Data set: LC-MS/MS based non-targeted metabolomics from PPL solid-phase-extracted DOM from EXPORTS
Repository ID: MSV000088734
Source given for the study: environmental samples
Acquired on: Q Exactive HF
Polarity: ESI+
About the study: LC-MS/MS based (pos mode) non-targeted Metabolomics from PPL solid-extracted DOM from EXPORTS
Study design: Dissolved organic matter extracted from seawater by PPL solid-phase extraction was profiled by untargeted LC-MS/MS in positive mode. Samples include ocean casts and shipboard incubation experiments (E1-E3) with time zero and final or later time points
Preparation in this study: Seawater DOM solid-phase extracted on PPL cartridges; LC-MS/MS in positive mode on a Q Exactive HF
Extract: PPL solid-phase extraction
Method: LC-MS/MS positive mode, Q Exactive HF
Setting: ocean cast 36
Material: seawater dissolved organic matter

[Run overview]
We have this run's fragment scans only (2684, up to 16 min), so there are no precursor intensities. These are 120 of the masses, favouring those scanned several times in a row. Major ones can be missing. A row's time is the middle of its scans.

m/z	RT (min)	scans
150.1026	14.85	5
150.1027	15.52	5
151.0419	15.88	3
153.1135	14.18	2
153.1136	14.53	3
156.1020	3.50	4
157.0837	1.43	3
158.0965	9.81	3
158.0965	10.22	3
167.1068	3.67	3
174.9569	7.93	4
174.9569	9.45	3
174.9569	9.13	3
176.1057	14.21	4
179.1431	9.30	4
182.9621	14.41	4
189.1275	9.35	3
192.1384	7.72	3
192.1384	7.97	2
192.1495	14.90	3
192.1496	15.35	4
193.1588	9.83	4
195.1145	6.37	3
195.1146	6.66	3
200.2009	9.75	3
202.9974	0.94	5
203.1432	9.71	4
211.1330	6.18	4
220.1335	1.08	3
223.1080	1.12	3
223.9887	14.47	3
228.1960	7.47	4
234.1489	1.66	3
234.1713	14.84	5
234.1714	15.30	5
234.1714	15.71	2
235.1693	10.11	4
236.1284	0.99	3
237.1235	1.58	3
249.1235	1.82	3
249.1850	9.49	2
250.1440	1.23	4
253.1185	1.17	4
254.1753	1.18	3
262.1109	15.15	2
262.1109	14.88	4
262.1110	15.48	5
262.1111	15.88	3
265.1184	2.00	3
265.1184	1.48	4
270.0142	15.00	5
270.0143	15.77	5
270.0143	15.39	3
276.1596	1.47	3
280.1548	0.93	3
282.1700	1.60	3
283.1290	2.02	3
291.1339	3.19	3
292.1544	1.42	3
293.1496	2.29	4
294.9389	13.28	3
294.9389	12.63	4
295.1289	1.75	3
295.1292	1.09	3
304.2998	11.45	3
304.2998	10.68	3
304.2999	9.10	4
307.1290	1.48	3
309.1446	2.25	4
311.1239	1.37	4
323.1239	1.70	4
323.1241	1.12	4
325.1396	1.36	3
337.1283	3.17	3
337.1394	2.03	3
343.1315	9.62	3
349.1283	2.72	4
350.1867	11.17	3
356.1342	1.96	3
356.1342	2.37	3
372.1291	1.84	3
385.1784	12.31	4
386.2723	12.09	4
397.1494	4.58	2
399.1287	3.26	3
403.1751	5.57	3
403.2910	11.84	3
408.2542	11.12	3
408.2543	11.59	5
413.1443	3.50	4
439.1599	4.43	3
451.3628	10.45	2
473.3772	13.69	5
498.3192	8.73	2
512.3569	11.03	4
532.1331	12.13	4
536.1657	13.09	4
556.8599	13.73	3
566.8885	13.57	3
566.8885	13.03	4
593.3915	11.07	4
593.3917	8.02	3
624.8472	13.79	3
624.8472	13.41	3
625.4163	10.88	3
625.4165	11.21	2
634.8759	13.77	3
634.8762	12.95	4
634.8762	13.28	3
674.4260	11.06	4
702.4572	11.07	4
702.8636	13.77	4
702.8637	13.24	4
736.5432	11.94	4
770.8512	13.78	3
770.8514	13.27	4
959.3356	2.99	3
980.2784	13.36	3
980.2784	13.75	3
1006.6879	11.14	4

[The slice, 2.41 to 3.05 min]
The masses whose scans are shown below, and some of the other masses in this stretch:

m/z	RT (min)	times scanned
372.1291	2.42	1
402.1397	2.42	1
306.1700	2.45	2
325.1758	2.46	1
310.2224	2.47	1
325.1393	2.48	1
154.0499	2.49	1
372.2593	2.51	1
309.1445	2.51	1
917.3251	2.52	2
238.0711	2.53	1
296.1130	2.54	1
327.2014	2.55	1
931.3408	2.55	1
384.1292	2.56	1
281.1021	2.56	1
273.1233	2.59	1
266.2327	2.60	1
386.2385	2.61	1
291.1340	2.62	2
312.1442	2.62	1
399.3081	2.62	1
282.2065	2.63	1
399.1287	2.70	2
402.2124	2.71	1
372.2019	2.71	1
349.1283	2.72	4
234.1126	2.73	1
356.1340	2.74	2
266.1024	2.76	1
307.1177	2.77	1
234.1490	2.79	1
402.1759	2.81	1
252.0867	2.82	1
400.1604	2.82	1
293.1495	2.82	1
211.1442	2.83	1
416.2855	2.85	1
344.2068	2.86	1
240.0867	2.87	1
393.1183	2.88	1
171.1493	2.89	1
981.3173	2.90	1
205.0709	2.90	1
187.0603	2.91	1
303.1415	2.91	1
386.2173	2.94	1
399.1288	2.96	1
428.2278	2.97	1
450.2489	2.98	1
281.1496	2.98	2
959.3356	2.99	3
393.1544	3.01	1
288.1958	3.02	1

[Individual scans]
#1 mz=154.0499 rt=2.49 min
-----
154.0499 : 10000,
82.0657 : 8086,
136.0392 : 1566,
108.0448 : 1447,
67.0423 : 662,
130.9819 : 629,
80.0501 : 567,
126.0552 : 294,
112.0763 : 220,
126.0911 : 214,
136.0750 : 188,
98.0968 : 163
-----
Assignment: C7H8NO3+; most likely C7H7NO3 as [M+H]+. No structure assigned. Likely class: Pyrroles.
Annotated peaks: 80.0501 C5H6N+ (loss of C2H2O3); 82.0657 C5H8N+ (loss of C2O3); 108.0448 C6H6NO+ (loss of CH2O2); 136.0392 C7H6NO2+ (loss of H2O); 154.0499 C7H8NO3+ (precursor)

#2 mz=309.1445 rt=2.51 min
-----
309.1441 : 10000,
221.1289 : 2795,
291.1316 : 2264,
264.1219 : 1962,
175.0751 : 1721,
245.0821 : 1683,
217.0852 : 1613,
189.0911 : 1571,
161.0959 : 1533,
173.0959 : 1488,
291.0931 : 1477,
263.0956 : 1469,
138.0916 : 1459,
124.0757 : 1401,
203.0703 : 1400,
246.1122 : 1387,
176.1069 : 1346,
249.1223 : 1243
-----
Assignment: Ion formula C15H21N2O5+; adduct and structure open.
Annotated peaks: 124.0757 C7H10NO+; 138.0916 C8H12NO+; 161.0959 C11H13O+; 173.0959 C12H13O+; 175.0751 C11H11O2+; 176.1069 C11H14NO+; 189.0911 C12H13O2+; 203.0703 C12H11O3+; 221.1289 C12H17N2O2+ (loss of C3H4O3); 245.0821 C14H13O4+; 309.1441 C15H21N2O5+ (precursor)

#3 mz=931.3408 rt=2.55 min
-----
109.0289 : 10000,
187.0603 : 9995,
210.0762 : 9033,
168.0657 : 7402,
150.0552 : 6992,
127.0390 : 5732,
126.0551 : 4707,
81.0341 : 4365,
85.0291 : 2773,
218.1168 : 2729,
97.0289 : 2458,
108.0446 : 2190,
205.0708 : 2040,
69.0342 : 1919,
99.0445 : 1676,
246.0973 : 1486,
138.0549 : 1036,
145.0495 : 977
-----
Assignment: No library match. Formula: undetermined. Fragments with one fitting formula: 168.0657 C8H10NO3+, 150.0552 C8H8NO2+, 127.0390 C6H7O3+, 126.0551 C6H8NO2+, 109.0289 C6H5O2+, 108.0446 C6H6NO+, 99.0445 C5H7O2+, 97.0289 C5H5O2+, 85.0291 C4H5O2+, 81.0341 C5H5O+.

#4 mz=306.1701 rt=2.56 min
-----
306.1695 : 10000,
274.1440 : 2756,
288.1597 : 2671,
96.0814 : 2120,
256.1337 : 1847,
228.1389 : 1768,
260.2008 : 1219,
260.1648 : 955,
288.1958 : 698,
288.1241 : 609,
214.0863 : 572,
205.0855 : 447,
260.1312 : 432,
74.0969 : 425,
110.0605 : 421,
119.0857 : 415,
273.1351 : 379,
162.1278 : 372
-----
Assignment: C17H24NO4+; most likely C17H23NO4 as [M+H]+. No structure assigned.
Annotated peaks: 74.0969 C4H12N+; 96.0814 C6H10N+; 110.0605 C6H8NO+; 119.0857 C9H11+; 162.1278 C11H16N+; 228.1389 C15H18NO+ (loss of C2H6O3); 256.1337 C16H18NO2+; 260.1648 C16H22NO2+ (loss of CH2O2); 274.1440 C16H20NO3+ (loss of CH4O); 288.1597 C17H22NO3+ (loss of H2O); 306.1695 C17H24NO4+ (precursor)

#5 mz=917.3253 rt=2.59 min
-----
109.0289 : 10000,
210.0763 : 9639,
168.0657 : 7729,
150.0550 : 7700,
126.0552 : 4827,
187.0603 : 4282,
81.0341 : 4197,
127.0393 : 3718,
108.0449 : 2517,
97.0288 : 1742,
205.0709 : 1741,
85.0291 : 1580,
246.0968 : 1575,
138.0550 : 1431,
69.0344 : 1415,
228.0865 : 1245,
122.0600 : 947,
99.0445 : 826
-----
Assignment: C36H57N2O25+; most likely C36H56N2O25 as [M+H]+. No structure assigned.
Annotated peaks: 69.0344 C4H5O+; 81.0341 C5H5O+; 85.0291 C4H5O2+; 97.0288 C5H5O2+; 99.0445 C5H7O2+; 108.0449 C6H6NO+; 109.0289 C6H5O2+; 122.0600 C7H8NO+; 126.0552 C6H8NO2+; 127.0393 C6H7O3+; 138.0550 C7H8NO2+; 150.0550 C8H8NO2+; 168.0657 C8H10NO3+; 187.0603 C8H11O5+; 205.0709 C8H13O6+; 210.0763 C10H12NO4+; 228.0865 C10H14NO5+

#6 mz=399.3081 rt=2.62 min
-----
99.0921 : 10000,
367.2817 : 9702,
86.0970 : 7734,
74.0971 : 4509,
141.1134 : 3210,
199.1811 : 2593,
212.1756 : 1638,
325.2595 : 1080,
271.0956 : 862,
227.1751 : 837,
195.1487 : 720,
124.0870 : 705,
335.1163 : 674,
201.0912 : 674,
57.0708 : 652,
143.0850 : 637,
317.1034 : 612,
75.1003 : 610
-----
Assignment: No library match. Formula: undetermined. Fragments with one fitting formula: 124.0870 C6H10N3+, 99.0921 C5H11N2+, 86.0970 C5H12N+, 74.0971 C4H12N+. Commonly read as 86.0970 (leucine or isoleucine immonium), though other structures fit.

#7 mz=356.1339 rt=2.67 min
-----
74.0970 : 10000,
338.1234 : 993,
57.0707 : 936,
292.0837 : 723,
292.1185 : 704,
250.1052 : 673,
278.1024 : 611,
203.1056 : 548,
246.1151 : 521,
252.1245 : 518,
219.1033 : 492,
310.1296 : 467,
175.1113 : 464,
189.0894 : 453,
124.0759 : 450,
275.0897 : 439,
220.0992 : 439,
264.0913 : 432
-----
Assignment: Ion formula C16H22NO8+; adduct and structure open.
Annotated peaks: 57.0707 C4H9+; 74.0970 C4H12N+; 124.0759 C7H10NO+; 219.1033 C13H15O3+; 252.1245 C13H18NO4+; 278.1024 C14H16NO5+ (loss of C2H6O3); 292.1185 C15H18NO5+ (loss of CH2O2 + H2O); 310.1296 C15H20NO6+ (loss of CH2O2)

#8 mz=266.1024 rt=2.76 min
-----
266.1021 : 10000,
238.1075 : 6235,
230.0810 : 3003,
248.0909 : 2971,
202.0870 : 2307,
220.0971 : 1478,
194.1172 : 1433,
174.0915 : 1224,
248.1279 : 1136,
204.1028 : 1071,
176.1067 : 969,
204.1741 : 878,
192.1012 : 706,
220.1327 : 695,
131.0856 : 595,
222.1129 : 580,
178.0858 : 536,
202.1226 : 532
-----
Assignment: Ion formula C13H16NO5+; adduct and structure open.
Annotated peaks: 131.0856 C10H11+; 174.0915 C11H12NO+ (loss of C2H4O4); 176.1067 C11H14NO+ (loss of C2H2O4); 202.0870 C12H12NO2+ (loss of CH2O2 + H2O); 204.1028 C12H14NO2+ (loss of CH2O3); 220.0971 C12H14NO3+ (loss of CH2O2); 222.1129 C12H16NO3+ (loss of CO2); 230.0810 C13H12NO3+ (loss of 2 H2O); 238.1075 C12H16NO4+ (loss of CO); 266.1021 C13H16NO5+ (precursor)

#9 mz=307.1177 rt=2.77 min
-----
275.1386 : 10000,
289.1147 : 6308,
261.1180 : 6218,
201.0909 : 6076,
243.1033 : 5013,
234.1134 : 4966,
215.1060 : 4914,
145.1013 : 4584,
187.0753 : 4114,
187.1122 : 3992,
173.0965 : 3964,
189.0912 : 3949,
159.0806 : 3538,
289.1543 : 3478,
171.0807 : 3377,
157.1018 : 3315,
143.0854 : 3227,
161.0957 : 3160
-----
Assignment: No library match. Formula: undetermined. Losses from the precursor: CH2O2 + H2O to 243.1033. Fragments with one fitting formula: 171.0807 C12H11O+, 159.0806 C11H11O+, 157.1018 C12H13+, 145.1013 C11H13+.

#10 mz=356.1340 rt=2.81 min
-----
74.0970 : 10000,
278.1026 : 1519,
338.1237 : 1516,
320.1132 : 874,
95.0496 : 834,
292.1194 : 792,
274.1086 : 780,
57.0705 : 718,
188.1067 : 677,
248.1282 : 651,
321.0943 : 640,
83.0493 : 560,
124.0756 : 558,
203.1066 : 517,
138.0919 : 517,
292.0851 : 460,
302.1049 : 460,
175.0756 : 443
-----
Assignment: Ion formula C16H22NO8+; adduct and structure open.
Annotated peaks: 57.0705 C4H9+; 74.0970 C4H12N+; 83.0493 C5H7O+; 95.0496 C6H7O+; 124.0756 C7H10NO+; 138.0919 C8H12NO+; 175.0756 C11H11O2+; 188.1067 C12H14NO+; 203.1066 C13H15O2+; 248.1282 C14H18NO3+; 274.1086 C15H16NO4+; 278.1026 C14H16NO5+ (loss of C2H6O3); 292.1194 C15H18NO5+ (loss of CH2O2 + H2O); 320.1132 C16H18NO6+ (loss of 2 H2O); 338.1237 C16H20NO7+ (loss of H2O)

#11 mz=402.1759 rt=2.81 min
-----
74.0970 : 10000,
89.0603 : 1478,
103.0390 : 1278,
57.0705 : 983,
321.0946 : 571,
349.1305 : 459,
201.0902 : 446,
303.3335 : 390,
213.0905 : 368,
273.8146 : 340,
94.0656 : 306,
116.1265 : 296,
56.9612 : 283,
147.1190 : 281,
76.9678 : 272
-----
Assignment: Ion formula C18H28NO9+; adduct and structure open. Another ion of the same compound would help confirm this.
Annotated peaks: 57.0705 C4H9+; 89.0603 C4H9O2+; 103.0390 C4H7O3+

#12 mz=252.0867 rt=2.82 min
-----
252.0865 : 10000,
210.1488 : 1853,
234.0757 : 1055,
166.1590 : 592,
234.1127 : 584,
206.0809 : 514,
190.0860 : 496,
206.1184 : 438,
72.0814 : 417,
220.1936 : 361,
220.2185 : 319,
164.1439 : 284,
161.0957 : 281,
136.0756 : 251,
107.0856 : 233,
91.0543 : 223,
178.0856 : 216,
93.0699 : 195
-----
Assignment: Best ion formula, uncertain: C12H14NO5+.

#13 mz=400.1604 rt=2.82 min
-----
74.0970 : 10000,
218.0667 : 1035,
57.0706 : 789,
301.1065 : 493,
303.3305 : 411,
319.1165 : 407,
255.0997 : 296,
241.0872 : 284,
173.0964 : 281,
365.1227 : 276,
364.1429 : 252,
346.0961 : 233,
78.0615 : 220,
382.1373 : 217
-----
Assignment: Best ion formula, uncertain: C18H26NO9+.
Annotated peaks: 57.0706 C4H9+; 74.0970 C4H12N+; 218.0667 C8H12NO6+

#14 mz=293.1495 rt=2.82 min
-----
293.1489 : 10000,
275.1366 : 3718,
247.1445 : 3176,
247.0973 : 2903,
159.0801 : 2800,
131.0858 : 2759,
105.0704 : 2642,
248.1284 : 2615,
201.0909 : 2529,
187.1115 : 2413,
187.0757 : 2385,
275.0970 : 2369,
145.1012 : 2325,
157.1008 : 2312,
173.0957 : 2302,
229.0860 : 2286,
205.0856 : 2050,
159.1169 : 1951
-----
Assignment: Best ion formula, uncertain: C15H21N2O4+.
Annotated peaks: 105.0704 C8H9+; 131.0858 C10H11+; 145.1012 C11H13+; 157.1008 C12H13+; 159.0801 C11H11O+; 159.1169 C12H15+; 173.0957 C12H13O+; 187.0757 C12H11O2+; 187.1115 C13H15O+; 201.0909 C13H13O2+ (loss of C2H8N2O2); 229.0860 C14H13O3+; 247.0973 C14H15O4+ (loss of CH6N2); 247.1445 C14H19N2O2+ (loss of CH2O2); 248.1284 C14H18NO3+ (loss of CH3NO); 293.1489 C15H21N2O4+ (precursor)

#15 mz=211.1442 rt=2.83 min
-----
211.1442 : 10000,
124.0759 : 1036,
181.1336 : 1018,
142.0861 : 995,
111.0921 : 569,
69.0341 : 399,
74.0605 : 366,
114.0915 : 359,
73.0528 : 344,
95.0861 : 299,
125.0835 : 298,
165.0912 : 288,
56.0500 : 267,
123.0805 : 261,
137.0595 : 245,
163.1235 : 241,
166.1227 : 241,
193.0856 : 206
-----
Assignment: Best ion formula, uncertain: C11H19N2O2+.
Annotated peaks: 56.0500 C3H6N+; 69.0341 C4H5O+; 74.0605 C3H8NO+; 95.0861 C7H11+; 111.0921 C6H11N2+; 114.0915 C6H12NO+ (loss of C5H7NO); 123.0805 C8H11O+ (loss of C3H8N2O); 124.0759 C7H10NO+ (loss of C4H9NO); 137.0595 C8H9O2+ (loss of C3H10N2); 142.0861 C7H12NO2+ (loss of C4H7N); 163.1235 C10H15N2+ (loss of CH4O2); 165.0912 C10H13O2+ (loss of CH6N2); 166.1227 C10H16NO+ (loss of CH3NO); 181.1336 C10H17N2O+ (loss of CH2O); 211.1442 C11H19N2O2+ (precursor)

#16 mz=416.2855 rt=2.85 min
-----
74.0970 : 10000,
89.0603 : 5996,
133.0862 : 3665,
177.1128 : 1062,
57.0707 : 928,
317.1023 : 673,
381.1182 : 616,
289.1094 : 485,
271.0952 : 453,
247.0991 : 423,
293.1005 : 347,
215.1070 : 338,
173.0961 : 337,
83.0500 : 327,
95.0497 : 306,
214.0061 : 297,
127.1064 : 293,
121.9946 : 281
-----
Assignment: Best ion formula, uncertain: C18H42NO9+.
Annotated peaks: 57.0707 C4H9+; 89.0603 C4H9O2+; 133.0862 C6H13O3+; 177.1128 C8H17O4+

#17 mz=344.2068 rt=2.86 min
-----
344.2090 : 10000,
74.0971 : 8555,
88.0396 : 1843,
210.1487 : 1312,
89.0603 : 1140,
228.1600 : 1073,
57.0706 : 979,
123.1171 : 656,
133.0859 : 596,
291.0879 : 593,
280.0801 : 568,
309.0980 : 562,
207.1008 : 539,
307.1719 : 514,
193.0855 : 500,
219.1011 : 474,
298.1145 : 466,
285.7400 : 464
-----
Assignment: Best ion formula, uncertain: C17H30NO6+. The call may need more than this one scan.
Annotated peaks: 57.0706 C4H9+; 89.0603 C4H9O2+; 123.1171 C9H15+; 133.0859 C6H13O3+; 210.1487 C12H20NO2+; 228.1600 C12H22NO3+; 344.2090 C17H30NO6+ (precursor)

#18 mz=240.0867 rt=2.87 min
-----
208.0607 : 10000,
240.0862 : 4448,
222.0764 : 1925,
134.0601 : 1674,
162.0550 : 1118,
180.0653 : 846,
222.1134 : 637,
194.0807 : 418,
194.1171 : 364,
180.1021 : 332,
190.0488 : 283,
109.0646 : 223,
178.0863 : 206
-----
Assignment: C11H14NO5+; most likely C11H13NO5 as [M+H]+. No structure assigned.
Annotated peaks: 134.0601 C8H8NO+; 162.0550 C9H8NO2+ (loss of C2H6O3); 180.0653 C9H10NO3+ (loss of C2H4O2); 208.0607 C10H10NO4+ (loss of CH4O); 222.0764 C11H12NO4+ (loss of H2O); 240.0862 C11H14NO5+ (precursor)

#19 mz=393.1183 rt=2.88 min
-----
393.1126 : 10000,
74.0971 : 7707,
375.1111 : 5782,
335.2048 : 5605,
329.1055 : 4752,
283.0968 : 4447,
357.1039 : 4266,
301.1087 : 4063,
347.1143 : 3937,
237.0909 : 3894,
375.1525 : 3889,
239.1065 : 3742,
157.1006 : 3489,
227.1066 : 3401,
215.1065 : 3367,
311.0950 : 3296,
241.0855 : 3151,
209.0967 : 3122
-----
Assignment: Best ion formula, uncertain: C19H21O9+.
Annotated peaks: 209.0967 C15H13O+; 215.1065 C14H15O2+; 227.1066 C15H15O2+; 237.0909 C16H13O2+; 239.1065 C16H15O2+; 283.0968 C17H15O4+; 301.1087 C17H17O5+ (loss of C2H4O4); 347.1143 C18H19O7+ (loss of CH2O2)

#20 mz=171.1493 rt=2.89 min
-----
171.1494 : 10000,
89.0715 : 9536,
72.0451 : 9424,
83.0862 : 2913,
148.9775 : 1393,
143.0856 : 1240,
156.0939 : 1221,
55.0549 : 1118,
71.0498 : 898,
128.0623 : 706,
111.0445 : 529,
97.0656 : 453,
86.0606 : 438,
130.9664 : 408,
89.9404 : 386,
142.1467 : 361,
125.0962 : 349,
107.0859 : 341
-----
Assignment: [M+H]+ of C9H18N2O; best candidate, uncertain: 3-Cyclohexyl-1,1-dimethylurea, CN(C)C(=O)NC1CCCCC1.
Structure candidates for C9H18N2O [M+H]+, most likely first: 3-Cyclohexyl-1,1-dimethylurea, CN(C)C(=O)NC1CCCCC1: 54%; other: 46%
Annotated peaks: 55.0549 C4H7+; 71.0498 C4H7O+; 72.0451 C3H6NO+ (loss of C6H13N); 83.0862 C6H11+ (loss of C3H8N2O); 86.0606 C4H8NO+ (loss of C5H11N); 89.0715 C3H9N2O+ (loss of C6H10); 97.0656 C6H9O+ (loss of C3H10N2); 171.1494 C9H19N2O+ (precursor)

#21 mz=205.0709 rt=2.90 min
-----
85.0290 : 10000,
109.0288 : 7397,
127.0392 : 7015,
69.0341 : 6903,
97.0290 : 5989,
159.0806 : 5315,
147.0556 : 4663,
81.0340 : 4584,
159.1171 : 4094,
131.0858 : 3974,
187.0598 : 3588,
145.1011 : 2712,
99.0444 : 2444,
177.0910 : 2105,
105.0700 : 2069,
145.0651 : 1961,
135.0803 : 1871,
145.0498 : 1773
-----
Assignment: Ion formula C8H13O6+; adduct and structure open.
Annotated peaks: 69.0341 C4H5O+; 81.0340 C5H5O+; 85.0290 C4H5O2+; 97.0290 C5H5O2+; 99.0444 C5H7O2+; 109.0288 C6H5O2+; 127.0392 C6H7O3+ (loss of C2H6O3); 145.0498 C6H9O4+ (loss of C2H4O2); 187.0598 C8H11O5+ (loss of H2O)

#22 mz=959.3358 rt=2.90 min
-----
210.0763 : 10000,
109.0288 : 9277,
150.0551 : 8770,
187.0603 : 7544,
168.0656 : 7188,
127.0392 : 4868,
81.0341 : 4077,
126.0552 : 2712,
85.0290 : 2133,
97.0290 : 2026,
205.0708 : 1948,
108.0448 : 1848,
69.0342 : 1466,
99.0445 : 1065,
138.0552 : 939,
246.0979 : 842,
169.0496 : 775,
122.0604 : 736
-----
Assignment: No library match. Formula: undetermined. Fragments with one fitting formula: 168.0656 C8H10NO3+, 150.0551 C8H8NO2+, 138.0552 C7H8NO2+, 127.0392 C6H7O3+, 126.0552 C6H8NO2+, 122.0604 C7H8NO+, 109.0288 C6H5O2+, 108.0448 C6H6NO+, 99.0445 C5H7O2+, 97.0290 C5H5O2+, 85.0290 C4H5O2+, 81.0341 C5H5O+, 69.0342 C4H5O+.

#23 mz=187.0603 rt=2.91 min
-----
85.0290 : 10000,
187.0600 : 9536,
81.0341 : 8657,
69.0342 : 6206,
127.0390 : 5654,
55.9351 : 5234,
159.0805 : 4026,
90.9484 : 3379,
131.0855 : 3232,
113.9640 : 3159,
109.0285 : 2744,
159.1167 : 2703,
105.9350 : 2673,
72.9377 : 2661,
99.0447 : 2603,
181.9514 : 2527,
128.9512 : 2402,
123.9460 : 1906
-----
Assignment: Best ion formula, uncertain: C8H11O5+.

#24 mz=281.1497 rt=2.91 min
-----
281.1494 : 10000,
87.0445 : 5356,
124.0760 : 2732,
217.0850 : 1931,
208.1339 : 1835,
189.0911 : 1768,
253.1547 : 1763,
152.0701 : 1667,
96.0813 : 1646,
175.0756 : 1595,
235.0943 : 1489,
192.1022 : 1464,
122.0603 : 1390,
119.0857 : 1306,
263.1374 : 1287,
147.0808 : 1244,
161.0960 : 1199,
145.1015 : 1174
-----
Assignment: Best ion formula, uncertain: C14H21N2O4+.
Annotated peaks: 87.0445 C4H7O2+; 96.0813 C6H10N+; 119.0857 C9H11+; 122.0603 C7H8NO+; 124.0760 C7H10NO+; 145.1015 C11H13+; 147.0808 C10H11O+; 152.0701 C8H10NO2+; 161.0960 C11H13O+; 175.0756 C11H11O2+; 189.0911 C12H13O2+ (loss of C2H8N2O2); 192.1022 C11H14NO2+ (loss of C3H7NO2); 208.1339 C12H18NO2+ (loss of C2H3NO2); 253.1547 C13H21N2O3+ (loss of CO); 281.1494 C14H21N2O4+ (precursor)

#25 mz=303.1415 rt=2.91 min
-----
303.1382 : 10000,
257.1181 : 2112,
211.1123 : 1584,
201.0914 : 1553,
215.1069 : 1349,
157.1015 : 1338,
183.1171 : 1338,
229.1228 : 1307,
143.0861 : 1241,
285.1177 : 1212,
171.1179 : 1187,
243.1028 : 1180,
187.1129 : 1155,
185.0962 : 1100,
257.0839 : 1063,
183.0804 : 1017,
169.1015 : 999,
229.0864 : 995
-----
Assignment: Likely calcium adduct ion: CaC12H27N2O2S+.

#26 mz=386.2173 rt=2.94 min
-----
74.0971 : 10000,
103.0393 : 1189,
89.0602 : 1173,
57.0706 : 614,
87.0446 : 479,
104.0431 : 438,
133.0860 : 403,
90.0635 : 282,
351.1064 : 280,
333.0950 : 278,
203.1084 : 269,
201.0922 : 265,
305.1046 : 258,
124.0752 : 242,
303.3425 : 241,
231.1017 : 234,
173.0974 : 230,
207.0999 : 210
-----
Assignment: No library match. Ranked ion formulas (unconfirmed): C19H32NO7+ 0.75. If C19H32NO7+: assigned product ions: 133.0860 C6H13O3+, 103.0393 C4H7O3+, 89.0602 C4H9O2+, 87.0446 C4H7O2+, 57.0706 C4H9+.

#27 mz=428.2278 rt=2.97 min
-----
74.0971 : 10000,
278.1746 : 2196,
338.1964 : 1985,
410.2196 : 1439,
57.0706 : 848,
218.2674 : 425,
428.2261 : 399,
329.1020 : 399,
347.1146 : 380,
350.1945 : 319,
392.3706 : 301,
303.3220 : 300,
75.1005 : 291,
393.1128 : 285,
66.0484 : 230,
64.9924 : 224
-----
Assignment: Best ion formula, uncertain: C21H34NO8+.
Annotated peaks: 57.0706 C4H9+; 74.0971 C4H12N+; 338.1964 C18H28NO5+ (loss of C3H6O3); 410.2196 C21H32NO7+ (loss of H2O); 428.2261 C21H34NO8+ (precursor)

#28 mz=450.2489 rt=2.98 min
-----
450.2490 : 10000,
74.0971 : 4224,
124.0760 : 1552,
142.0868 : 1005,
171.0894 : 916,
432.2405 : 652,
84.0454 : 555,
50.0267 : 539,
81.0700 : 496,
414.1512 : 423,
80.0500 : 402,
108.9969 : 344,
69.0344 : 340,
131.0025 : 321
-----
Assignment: Best ion formula, uncertain: C24H36NO7+.
Annotated peaks: 69.0344 C4H5O+; 74.0971 C4H12N+; 80.0500 C5H6N+; 81.0700 C6H9+; 84.0454 C4H6NO+; 124.0760 C7H10NO+; 142.0868 C7H12NO2+; 432.2405 C24H34NO6+ (loss of H2O); 450.2490 C24H36NO7+ (precursor)

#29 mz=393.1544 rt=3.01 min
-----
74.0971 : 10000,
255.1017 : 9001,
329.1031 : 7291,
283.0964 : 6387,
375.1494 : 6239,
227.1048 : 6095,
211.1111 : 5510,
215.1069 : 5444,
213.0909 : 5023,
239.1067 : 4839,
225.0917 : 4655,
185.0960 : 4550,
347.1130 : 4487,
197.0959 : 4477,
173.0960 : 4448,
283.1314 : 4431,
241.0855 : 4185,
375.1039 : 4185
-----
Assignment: C20H25O8+; most likely C20H24O8 as [M+H]+. No structure assigned.
Annotated peaks: 173.0960 C12H13O+; 185.0960 C13H13O+; 197.0959 C14H13O+; 213.0909 C14H13O2+; 215.1069 C14H15O2+; 225.0917 C15H13O2+; 239.1067 C16H15O2+; 255.1017 C16H15O3+; 329.1031 C18H17O6+; 347.1130 C18H19O7+ (loss of C2H6O)

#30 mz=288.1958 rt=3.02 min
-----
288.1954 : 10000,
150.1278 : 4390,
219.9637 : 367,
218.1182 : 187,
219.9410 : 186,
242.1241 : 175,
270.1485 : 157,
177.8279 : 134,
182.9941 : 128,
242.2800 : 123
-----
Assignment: Ion formula C18H26NO2+; adduct and structure open.
Annotated peaks: 150.1278 C10H16N+; 218.1182 C13H16NO2+ (loss of C5H10); 288.1954 C18H26NO2+ (precursor)

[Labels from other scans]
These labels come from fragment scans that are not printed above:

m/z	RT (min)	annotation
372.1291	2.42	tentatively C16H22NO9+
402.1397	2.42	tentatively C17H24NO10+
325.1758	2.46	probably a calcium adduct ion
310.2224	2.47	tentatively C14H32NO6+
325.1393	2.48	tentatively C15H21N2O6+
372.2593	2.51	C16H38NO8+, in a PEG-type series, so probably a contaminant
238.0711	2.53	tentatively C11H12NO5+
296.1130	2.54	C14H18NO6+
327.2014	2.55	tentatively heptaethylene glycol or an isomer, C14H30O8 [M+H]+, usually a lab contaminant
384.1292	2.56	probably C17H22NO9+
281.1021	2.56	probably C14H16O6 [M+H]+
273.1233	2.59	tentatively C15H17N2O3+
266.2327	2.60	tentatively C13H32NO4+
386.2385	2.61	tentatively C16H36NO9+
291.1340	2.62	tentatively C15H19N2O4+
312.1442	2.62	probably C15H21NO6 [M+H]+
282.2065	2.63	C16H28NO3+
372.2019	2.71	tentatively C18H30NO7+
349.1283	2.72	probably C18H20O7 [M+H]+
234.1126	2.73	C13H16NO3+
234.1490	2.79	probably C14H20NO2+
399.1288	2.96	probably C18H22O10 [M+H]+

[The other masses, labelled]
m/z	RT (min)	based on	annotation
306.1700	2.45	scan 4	probably C17H23NO4 [M+H]+
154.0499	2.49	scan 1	probably C7H7NO3 [M+H]+
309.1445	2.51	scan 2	C15H21N2O5+
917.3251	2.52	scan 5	probably C36H56N2O25 [M+H]+
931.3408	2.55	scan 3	unknown
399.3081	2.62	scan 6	unknown
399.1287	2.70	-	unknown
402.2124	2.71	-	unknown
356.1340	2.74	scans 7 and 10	C16H22NO8+
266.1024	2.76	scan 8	C13H16NO5+
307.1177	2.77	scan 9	unknown
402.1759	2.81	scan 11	probably C18H28NO9+
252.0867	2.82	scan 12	tentatively C12H14NO5+
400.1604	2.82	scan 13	tentatively C18H26NO9+
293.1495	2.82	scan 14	tentatively C15H21N2O4+
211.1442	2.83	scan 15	tentatively C11H19N2O2+
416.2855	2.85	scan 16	tentatively C18H42NO9+, in a PEG-type series, so probably a contaminant
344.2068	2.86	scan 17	tentatively C17H30NO6+
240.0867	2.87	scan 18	probably C11H13NO5 [M+H]+
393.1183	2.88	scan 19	tentatively C19H21O9+
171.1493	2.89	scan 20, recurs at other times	tentatively 3-Cyclohexyl-1,1-dimethylurea, C9H18N2O [M+H]+ (perhaps background, or a peak's tail)
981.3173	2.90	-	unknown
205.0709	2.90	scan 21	C8H13O6+
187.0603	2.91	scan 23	tentatively C8H11O5+
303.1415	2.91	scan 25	probably a calcium adduct ion
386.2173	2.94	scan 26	unknown
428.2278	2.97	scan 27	tentatively C21H34NO8+
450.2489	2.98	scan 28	tentatively C24H36NO7+
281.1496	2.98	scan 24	tentatively C14H21N2O4+
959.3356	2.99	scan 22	unknown
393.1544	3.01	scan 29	probably C20H24O8 [M+H]+
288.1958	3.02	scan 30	C18H26NO2+